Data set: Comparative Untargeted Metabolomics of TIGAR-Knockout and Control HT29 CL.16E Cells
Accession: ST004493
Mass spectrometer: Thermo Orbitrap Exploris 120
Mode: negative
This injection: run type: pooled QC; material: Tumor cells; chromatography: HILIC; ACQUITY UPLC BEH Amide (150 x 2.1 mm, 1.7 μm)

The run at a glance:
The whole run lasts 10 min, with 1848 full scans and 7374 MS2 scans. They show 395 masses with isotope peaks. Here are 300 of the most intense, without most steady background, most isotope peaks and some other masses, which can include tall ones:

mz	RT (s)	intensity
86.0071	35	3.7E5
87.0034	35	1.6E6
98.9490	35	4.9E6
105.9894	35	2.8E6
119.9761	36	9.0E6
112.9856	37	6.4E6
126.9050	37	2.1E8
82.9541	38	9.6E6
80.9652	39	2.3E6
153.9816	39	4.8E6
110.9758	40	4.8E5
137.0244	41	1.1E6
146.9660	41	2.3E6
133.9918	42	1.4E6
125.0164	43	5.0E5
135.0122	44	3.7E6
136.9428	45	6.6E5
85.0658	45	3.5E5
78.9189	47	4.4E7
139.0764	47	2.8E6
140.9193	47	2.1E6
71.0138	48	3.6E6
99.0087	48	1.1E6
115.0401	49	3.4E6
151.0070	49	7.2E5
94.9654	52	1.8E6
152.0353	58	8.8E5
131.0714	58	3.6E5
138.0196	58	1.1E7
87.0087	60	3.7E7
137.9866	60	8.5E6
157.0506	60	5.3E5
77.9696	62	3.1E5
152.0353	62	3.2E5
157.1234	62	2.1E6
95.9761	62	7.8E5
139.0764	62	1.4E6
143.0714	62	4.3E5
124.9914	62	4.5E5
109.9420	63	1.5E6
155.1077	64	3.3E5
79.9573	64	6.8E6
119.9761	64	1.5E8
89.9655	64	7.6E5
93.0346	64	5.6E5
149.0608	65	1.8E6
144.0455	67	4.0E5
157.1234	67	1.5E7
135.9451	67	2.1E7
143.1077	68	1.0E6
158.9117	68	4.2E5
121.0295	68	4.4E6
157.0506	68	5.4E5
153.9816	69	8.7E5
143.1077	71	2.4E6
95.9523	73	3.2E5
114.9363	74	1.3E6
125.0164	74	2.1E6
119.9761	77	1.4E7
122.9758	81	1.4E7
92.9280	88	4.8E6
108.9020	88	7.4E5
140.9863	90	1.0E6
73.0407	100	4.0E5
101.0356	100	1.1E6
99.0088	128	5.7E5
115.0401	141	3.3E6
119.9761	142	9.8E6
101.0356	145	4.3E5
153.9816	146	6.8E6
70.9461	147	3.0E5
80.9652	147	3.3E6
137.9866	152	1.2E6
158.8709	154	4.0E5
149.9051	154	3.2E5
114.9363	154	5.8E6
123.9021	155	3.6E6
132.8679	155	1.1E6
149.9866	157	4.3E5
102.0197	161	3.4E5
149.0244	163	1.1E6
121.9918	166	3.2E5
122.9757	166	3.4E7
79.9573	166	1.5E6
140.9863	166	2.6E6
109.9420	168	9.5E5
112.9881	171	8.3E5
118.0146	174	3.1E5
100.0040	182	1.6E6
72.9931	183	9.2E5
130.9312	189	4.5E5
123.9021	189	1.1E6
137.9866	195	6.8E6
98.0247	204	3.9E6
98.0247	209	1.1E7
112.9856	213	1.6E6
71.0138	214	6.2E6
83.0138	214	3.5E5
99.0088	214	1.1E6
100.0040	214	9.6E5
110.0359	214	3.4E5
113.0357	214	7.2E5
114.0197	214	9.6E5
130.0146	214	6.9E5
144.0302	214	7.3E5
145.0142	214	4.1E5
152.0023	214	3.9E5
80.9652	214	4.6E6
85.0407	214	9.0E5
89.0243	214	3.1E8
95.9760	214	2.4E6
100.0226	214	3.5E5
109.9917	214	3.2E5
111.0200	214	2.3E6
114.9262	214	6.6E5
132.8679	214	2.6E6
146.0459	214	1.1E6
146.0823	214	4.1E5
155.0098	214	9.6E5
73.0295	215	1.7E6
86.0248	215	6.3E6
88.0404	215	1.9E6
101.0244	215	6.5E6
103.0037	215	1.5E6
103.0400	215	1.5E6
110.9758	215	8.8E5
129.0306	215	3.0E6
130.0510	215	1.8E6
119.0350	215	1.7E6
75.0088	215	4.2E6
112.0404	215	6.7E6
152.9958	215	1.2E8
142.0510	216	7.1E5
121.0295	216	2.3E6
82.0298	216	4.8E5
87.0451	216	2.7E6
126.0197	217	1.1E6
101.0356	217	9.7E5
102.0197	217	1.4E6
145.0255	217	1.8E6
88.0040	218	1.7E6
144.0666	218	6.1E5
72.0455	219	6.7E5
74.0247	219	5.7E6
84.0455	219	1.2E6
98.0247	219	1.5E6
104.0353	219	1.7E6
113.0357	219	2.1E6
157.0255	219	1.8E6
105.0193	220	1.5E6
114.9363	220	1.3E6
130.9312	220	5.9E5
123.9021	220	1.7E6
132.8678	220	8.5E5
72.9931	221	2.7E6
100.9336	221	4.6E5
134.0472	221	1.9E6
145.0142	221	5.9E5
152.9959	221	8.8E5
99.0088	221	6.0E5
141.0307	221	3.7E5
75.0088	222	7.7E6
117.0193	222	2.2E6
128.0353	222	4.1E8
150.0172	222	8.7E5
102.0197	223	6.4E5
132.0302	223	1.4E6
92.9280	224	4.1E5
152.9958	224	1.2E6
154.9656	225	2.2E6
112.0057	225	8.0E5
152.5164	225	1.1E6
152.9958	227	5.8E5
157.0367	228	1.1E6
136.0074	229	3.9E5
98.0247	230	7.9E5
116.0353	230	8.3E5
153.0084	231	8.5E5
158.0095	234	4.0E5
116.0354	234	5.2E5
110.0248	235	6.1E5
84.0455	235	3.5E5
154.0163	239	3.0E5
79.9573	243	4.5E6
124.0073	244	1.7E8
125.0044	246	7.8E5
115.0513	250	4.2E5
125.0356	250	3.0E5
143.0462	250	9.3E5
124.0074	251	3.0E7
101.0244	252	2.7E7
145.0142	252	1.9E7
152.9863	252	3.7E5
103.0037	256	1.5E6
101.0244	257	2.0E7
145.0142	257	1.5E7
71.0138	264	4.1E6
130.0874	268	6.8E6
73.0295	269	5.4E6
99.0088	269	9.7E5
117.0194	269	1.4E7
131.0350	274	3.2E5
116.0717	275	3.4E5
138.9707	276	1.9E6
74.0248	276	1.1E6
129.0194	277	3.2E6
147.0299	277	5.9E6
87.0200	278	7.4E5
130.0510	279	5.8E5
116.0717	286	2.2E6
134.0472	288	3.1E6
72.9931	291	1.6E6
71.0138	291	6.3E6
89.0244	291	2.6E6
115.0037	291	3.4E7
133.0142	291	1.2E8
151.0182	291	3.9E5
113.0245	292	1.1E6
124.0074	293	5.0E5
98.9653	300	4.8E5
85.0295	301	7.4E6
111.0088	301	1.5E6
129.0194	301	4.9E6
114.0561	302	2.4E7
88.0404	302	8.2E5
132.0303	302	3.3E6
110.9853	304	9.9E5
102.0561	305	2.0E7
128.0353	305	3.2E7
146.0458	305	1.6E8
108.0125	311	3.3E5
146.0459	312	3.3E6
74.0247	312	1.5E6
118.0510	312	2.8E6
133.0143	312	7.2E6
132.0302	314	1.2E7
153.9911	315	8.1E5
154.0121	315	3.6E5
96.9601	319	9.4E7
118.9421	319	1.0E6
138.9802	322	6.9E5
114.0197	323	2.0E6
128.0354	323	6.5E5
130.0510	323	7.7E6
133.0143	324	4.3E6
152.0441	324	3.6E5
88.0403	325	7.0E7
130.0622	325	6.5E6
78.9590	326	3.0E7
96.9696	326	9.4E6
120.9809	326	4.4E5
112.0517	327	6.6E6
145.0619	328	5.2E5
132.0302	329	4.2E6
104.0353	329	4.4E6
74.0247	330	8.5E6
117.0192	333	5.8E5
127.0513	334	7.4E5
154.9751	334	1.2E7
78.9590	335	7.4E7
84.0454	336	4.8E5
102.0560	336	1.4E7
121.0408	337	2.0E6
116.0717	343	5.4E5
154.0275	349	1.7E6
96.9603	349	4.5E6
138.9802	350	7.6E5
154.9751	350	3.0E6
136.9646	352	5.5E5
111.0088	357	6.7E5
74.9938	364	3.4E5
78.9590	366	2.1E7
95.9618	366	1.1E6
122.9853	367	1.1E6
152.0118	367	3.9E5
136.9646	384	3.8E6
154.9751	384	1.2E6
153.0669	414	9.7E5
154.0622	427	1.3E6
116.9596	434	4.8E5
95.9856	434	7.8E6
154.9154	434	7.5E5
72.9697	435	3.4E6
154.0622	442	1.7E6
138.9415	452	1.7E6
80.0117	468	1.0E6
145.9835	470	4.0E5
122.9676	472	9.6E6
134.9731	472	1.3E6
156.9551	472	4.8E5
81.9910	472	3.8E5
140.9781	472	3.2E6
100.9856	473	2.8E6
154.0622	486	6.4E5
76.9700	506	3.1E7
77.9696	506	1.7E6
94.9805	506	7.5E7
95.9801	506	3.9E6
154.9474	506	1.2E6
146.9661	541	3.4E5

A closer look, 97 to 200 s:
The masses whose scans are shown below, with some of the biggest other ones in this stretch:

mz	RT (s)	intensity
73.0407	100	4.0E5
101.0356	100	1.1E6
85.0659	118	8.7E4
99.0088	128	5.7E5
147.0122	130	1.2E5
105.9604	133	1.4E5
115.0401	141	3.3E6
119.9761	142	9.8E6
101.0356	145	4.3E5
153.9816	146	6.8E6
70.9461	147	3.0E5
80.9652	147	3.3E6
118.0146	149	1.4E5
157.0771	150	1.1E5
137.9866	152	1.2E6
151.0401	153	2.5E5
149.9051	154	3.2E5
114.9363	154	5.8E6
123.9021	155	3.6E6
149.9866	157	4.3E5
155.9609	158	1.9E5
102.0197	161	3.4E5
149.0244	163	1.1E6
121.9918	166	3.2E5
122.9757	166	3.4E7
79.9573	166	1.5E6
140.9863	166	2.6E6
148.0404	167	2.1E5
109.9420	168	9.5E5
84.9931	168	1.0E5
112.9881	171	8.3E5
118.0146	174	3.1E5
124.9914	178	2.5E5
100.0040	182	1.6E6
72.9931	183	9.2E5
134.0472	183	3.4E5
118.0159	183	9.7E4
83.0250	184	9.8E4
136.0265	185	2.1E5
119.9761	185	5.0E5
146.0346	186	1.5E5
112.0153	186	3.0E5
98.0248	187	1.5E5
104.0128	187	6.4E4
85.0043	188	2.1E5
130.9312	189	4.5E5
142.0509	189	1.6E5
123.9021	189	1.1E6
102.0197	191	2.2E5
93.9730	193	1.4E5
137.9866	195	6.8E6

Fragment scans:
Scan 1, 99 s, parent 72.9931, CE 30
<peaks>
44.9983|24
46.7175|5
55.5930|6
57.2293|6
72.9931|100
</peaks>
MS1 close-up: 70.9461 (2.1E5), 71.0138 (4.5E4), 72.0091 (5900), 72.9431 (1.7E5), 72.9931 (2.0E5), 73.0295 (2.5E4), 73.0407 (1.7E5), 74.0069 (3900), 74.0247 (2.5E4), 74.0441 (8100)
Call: Ion formula C2HO3-; adduct and structure open. A better scan would help confirm this. The spectrum may be mixed.
Assigned peaks: 44.9983: CHO2- (CO lost); 72.9931: precursor
Ranked candidates for C2H2O3 [M-H]-: glyoxylate, O=CC(=O)O 0.27; something else 0.73

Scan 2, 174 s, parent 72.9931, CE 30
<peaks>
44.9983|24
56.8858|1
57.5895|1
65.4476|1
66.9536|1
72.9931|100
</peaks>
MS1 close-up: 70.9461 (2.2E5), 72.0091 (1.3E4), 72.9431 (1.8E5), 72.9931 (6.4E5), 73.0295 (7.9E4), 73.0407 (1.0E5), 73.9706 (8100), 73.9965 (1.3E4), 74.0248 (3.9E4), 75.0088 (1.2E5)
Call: Ion formula C2HO3-; adduct and structure open. A better scan would help confirm this.
Assigned peaks: 44.9983: CHO2- (CO lost); 72.9931: precursor
Ranked candidates for C2H2O3 [M-H]-: glyoxylate, O=CC(=O)O 0.18; something else 0.82

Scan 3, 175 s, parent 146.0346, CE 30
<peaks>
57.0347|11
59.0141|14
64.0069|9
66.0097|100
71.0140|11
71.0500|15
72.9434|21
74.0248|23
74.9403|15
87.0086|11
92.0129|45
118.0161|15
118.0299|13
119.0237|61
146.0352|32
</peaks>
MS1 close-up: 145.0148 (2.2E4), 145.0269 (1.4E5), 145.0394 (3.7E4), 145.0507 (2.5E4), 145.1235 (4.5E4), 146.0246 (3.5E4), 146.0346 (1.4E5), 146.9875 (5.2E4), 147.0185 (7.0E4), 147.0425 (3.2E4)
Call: Ion formula probably C7H4N3O-.

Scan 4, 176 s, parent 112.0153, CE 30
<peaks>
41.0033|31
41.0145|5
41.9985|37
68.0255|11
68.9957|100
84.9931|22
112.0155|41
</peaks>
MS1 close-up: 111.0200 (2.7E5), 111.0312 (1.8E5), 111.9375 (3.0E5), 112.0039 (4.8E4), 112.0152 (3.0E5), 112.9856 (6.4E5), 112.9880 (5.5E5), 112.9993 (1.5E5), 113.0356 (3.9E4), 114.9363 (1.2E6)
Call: C3H2N3O2-; most likely C3H3N3O2 as [M-H]-. No structure assigned. The spectrum may be mixed.

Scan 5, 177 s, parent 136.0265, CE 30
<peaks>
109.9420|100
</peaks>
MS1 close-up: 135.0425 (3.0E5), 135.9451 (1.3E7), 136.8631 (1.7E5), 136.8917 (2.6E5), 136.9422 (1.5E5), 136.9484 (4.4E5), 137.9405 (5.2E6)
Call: C4H2N5O-; most likely C4H3N5O as [M-H]-. No structure assigned. The spectrum may be mixed.

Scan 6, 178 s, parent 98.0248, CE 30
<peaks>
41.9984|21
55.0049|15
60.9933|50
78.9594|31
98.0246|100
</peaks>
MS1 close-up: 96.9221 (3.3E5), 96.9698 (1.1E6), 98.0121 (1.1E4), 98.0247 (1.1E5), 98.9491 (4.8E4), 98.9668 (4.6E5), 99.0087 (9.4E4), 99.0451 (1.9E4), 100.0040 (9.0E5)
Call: Ion formula C4H4NO2-; adduct and structure open.

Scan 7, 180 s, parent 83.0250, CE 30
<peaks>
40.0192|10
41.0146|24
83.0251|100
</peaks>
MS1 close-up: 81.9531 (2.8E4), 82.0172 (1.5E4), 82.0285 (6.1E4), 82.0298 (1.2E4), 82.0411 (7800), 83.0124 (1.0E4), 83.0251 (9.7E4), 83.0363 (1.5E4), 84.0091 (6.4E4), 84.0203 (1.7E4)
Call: C3H3N2O-; most likely C3H4N2O as [M-H]-. No structure assigned.
Assigned peaks: 40.0192: C2H2N- (HNCO lost); 83.0251: precursor
Ranked candidates for C3H4N2O [M-H]-: N-cyanoacetamide, CC(=O)NC#N 0.10; Cyanoacetamide, N#CCC(N)=O 0.03; something else 0.87

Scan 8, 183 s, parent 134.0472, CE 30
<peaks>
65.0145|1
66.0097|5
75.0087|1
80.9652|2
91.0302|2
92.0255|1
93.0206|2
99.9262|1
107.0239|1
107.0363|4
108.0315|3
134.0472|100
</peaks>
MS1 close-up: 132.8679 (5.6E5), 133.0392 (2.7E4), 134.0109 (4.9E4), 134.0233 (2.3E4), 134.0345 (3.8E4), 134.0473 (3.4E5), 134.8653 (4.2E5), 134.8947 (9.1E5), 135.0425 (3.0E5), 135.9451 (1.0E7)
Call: C5H4N5-; most likely C5H5N5 as [M-H]-. No structure assigned.
Assigned peaks: 65.0145: C3HN2- (C2H3N3 lost); 92.0255: C4H2N3- (CH2N2 lost); 107.0363: C4H3N4- (HCN lost); 134.0472: precursor

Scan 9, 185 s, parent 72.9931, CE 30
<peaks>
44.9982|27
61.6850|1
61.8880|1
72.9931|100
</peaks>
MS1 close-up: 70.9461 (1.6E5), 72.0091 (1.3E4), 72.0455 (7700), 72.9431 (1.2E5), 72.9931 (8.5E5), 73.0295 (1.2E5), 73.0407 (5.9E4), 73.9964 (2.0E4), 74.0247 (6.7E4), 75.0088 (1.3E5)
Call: Ion formula C2HO3-; adduct and structure open.
Assigned peaks: 44.9982: CHO2- (CO lost); 72.9931: precursor
Ranked candidates for C2H2O3 [M-H]-: glyoxylate, O=CC(=O)O 0.10; something else 0.90

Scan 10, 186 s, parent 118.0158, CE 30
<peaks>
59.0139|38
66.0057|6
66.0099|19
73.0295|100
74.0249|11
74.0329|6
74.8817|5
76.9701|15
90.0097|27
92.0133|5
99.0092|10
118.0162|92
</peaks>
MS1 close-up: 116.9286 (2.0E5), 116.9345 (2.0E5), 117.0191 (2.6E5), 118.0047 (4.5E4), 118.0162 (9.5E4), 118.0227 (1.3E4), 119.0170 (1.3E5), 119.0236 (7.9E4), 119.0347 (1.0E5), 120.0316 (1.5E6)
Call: Fragments with one fitting formula: 74.0249 C2H4NO2-, 59.0139 C2H3O2-. The spectrum may be mixed.

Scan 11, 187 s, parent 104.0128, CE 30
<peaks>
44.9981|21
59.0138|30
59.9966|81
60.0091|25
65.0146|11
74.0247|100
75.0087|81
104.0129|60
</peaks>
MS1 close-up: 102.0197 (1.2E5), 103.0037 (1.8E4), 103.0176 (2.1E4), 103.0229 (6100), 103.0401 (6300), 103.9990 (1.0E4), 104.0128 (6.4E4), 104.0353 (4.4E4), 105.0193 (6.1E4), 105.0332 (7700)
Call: Fragments with one fitting formula: 75.0087 C2H3O3-, 59.0138 C2H3O2-.

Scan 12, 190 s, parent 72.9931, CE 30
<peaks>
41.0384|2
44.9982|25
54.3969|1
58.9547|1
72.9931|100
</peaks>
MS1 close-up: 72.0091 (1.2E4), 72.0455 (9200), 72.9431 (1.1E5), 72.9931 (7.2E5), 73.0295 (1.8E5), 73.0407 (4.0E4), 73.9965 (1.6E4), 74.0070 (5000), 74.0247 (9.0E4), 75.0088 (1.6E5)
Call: Ion formula C2HO3-; adduct and structure open.
Assigned peaks: 44.9982: CHO2- (CO lost); 72.9931: precursor
Ranked candidates for C2H2O3 [M-H]-: glyoxylate, O=CC(=O)O 0.19; something else 0.81

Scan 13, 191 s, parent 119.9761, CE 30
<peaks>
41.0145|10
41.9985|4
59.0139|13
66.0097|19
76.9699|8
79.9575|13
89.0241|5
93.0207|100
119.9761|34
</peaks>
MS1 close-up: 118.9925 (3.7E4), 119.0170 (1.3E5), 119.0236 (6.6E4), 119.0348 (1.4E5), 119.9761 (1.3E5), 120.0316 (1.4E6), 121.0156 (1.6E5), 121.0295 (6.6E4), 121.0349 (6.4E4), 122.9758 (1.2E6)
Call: Ion formula C2H2NO3S-; adduct and structure open. Another ion of the same compound would help confirm this. The spectrum may be mixed.

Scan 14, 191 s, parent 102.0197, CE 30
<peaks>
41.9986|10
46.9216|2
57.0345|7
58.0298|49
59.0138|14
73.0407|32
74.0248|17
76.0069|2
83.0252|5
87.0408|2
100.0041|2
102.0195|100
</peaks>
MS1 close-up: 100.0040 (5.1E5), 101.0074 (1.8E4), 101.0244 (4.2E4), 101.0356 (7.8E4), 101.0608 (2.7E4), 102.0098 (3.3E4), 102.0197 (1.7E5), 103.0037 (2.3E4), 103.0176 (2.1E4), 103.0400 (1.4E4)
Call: Losses from the precursor: CO to 74.0248, HNCO to 59.0138, CO2 to 58.0298, C2H4O2 to 41.9986. Fragments with one fitting formula: 74.0248 C2H4NO2-, 59.0138 C2H3O2-, 58.0298 C2H4NO-.

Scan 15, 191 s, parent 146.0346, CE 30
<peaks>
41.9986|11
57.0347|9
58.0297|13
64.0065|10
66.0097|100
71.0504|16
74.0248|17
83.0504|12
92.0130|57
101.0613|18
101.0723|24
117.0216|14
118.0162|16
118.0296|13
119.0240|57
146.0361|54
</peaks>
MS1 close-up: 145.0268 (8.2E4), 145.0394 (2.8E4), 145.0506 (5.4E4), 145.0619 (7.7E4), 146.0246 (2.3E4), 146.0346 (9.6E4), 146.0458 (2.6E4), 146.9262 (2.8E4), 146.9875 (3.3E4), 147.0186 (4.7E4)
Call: Losses from the precursor: HCN to 119.0240. Fragments with one fitting formula: 83.0504 C5H7O-, 74.0248 C2H4NO2-.

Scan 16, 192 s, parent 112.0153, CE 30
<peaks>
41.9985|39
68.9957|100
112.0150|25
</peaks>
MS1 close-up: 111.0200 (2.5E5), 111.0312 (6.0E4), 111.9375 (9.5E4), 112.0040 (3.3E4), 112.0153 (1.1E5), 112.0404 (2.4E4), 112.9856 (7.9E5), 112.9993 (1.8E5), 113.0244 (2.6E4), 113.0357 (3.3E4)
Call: C3H2N3O2-; most likely C3H3N3O2 as [M-H]-. No structure assigned. Some main peaks are unassigned, so the spectrum may be mixed. The spectrum may be mixed.

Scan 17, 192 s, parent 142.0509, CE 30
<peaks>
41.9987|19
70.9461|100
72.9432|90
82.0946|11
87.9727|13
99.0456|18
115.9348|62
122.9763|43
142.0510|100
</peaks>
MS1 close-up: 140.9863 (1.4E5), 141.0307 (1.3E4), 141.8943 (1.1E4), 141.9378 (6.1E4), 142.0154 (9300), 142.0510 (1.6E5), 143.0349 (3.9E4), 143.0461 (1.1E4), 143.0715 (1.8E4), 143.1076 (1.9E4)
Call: Losses from the precursor: HNCO to 99.0456. Fragments with one fitting formula: 99.0456 C5H7O2-.

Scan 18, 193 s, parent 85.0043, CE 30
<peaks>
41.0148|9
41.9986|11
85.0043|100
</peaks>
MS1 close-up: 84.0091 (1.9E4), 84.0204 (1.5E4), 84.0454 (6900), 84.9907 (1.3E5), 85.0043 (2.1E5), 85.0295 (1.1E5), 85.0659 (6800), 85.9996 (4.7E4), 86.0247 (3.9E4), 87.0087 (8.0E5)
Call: Ion formula probably C2HN2O2-. The spectrum may be mixed.
Assigned peaks: 41.9986: CNO- (HNCO lost); 85.0043: precursor

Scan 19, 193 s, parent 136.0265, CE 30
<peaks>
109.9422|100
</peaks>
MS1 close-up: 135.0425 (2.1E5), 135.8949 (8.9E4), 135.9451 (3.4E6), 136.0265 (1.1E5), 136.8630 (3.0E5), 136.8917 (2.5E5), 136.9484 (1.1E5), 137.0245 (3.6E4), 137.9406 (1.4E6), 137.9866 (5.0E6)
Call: C4H2N5O-; most likely C4H3N5O as [M-H]-. No structure assigned. The spectrum may be mixed.

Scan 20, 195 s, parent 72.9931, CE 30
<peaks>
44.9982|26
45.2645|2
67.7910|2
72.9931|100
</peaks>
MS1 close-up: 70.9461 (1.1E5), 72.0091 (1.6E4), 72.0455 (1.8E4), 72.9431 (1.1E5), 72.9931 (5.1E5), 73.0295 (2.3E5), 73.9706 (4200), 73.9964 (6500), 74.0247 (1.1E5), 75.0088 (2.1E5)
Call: Ion formula C2HO3-; adduct and structure open. A better scan would help confirm this.
Assigned peaks: 44.9982: CHO2- (CO lost); 72.9931: precursor
Ranked candidates for C2H2O3 [M-H]-: glyoxylate, O=CC(=O)O 0.17; something else 0.83

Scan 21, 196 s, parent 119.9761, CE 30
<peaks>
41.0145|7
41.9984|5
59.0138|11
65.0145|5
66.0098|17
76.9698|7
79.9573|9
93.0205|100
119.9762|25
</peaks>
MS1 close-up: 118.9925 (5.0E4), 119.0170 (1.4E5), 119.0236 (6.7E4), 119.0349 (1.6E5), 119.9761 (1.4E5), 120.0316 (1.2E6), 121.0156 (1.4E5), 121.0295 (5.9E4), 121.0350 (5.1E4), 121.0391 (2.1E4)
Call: Ion formula C2H2NO3S-; adduct and structure open. Another ion of the same compound would help confirm this. The spectrum may be mixed.

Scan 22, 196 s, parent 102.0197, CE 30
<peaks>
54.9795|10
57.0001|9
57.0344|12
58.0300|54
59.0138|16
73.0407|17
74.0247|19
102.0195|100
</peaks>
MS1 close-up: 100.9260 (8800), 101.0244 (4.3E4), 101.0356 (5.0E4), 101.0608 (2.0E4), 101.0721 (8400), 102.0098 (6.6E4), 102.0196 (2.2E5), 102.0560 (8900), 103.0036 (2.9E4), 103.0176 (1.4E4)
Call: C3H4NO3-; most likely C3H5NO3 as [M-H]-. No structure assigned.
Assigned peaks: 58.0300: C2H4NO- (CO2 lost); 59.0138: C2H3O2- (HNCO lost); 74.0247: C2H4NO2- (CO lost); 102.0195: precursor
Ranked candidates for C3H5NO3 [M-H]-: 3-amino-2-oxopropanoic acid, NCC(=O)C(=O)O (in silico) 0.08; 3-amino-3-oxopropanoic acid, NC(=O)CC(=O)O 0.05; N-formylglycine, O=CNCC(=O)O 0.03; pyruvic oxime, CC(=NO)C(=O)O 0.03; CNC(=O)C(=O)O 0.03; something else 0.78

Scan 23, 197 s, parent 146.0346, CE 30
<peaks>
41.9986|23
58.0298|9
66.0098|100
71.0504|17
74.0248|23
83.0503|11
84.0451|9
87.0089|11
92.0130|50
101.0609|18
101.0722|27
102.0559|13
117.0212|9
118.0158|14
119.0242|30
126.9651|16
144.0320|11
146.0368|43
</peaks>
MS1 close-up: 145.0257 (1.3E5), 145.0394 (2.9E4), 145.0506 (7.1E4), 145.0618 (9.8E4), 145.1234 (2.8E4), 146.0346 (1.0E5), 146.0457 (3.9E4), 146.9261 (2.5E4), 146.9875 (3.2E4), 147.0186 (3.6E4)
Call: Losses from the precursor: HCN to 119.0242. Fragments with one fitting formula: 87.0089 C3H3O3-, 83.0503 C5H7O-, 74.0248 C2H4NO2-.

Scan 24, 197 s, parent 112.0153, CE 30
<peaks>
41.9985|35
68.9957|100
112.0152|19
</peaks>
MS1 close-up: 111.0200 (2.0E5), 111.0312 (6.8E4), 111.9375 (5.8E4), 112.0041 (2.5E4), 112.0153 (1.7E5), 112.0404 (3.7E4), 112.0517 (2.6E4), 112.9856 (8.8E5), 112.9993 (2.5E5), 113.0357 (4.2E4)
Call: C3H2N3O2-; most likely C3H3N3O2 as [M-H]-. No structure assigned. Some main peaks are unassigned, so the spectrum may be mixed.

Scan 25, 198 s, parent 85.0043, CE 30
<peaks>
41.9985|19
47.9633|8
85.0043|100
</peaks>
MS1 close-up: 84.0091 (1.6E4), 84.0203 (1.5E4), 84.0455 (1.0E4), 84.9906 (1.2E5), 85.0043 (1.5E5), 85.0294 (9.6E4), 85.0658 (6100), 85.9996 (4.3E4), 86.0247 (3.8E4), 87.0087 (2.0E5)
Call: Ion formula probably C2HN2O2-. A better scan would help confirm this. The spectrum may be mixed.
Assigned peaks: 41.9985: CNO- (HNCO lost); 85.0043: precursor

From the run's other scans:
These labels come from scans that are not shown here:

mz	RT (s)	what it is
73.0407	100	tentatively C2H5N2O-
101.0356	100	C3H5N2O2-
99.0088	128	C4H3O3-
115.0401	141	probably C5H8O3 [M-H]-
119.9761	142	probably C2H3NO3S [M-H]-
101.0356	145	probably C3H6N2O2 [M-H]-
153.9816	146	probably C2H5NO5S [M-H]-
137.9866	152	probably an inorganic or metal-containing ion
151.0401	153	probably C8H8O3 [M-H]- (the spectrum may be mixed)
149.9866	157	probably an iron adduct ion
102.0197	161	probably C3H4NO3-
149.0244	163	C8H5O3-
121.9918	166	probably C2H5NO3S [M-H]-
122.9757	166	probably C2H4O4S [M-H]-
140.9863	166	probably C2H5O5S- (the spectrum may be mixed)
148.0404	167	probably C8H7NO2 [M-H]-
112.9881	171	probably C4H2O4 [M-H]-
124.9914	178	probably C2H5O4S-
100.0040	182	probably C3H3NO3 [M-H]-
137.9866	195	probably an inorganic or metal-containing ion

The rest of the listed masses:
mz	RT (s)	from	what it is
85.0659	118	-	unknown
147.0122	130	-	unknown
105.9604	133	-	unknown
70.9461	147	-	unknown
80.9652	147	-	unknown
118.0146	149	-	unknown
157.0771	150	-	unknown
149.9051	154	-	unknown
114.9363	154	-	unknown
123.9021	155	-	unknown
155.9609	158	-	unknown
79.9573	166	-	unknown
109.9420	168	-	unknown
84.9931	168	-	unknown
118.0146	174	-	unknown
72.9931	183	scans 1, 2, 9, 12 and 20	probably C2HO3- (the spectrum may be mixed)
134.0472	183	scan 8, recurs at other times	probably C5H5N5 [M-H]- (perhaps background, or a peak's tail)
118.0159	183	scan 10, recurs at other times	unknown (perhaps background, or a peak's tail)
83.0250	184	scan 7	probably C3H4N2O [M-H]-
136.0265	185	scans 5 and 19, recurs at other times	probably C4H3N5O [M-H]- (the spectrum may be mixed) (perhaps background, or a peak's tail)
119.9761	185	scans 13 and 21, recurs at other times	probably C2H2NO3S- (the spectrum may be mixed) (perhaps background, or a peak's tail)
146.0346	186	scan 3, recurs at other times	tentatively C7H4N3O- (perhaps background, or a peak's tail)
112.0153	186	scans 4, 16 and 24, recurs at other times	probably C3H3N3O2 [M-H]- (the spectrum may be mixed) (perhaps background, or a peak's tail)
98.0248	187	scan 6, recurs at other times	probably C4H4NO2- (perhaps background, or a peak's tail)
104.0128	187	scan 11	unknown
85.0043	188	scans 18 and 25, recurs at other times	tentatively C2HN2O2- (the spectrum may be mixed) (perhaps background, or a peak's tail)
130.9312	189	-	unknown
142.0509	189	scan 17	unknown
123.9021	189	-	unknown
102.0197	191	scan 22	probably C3H5NO3 [M-H]-
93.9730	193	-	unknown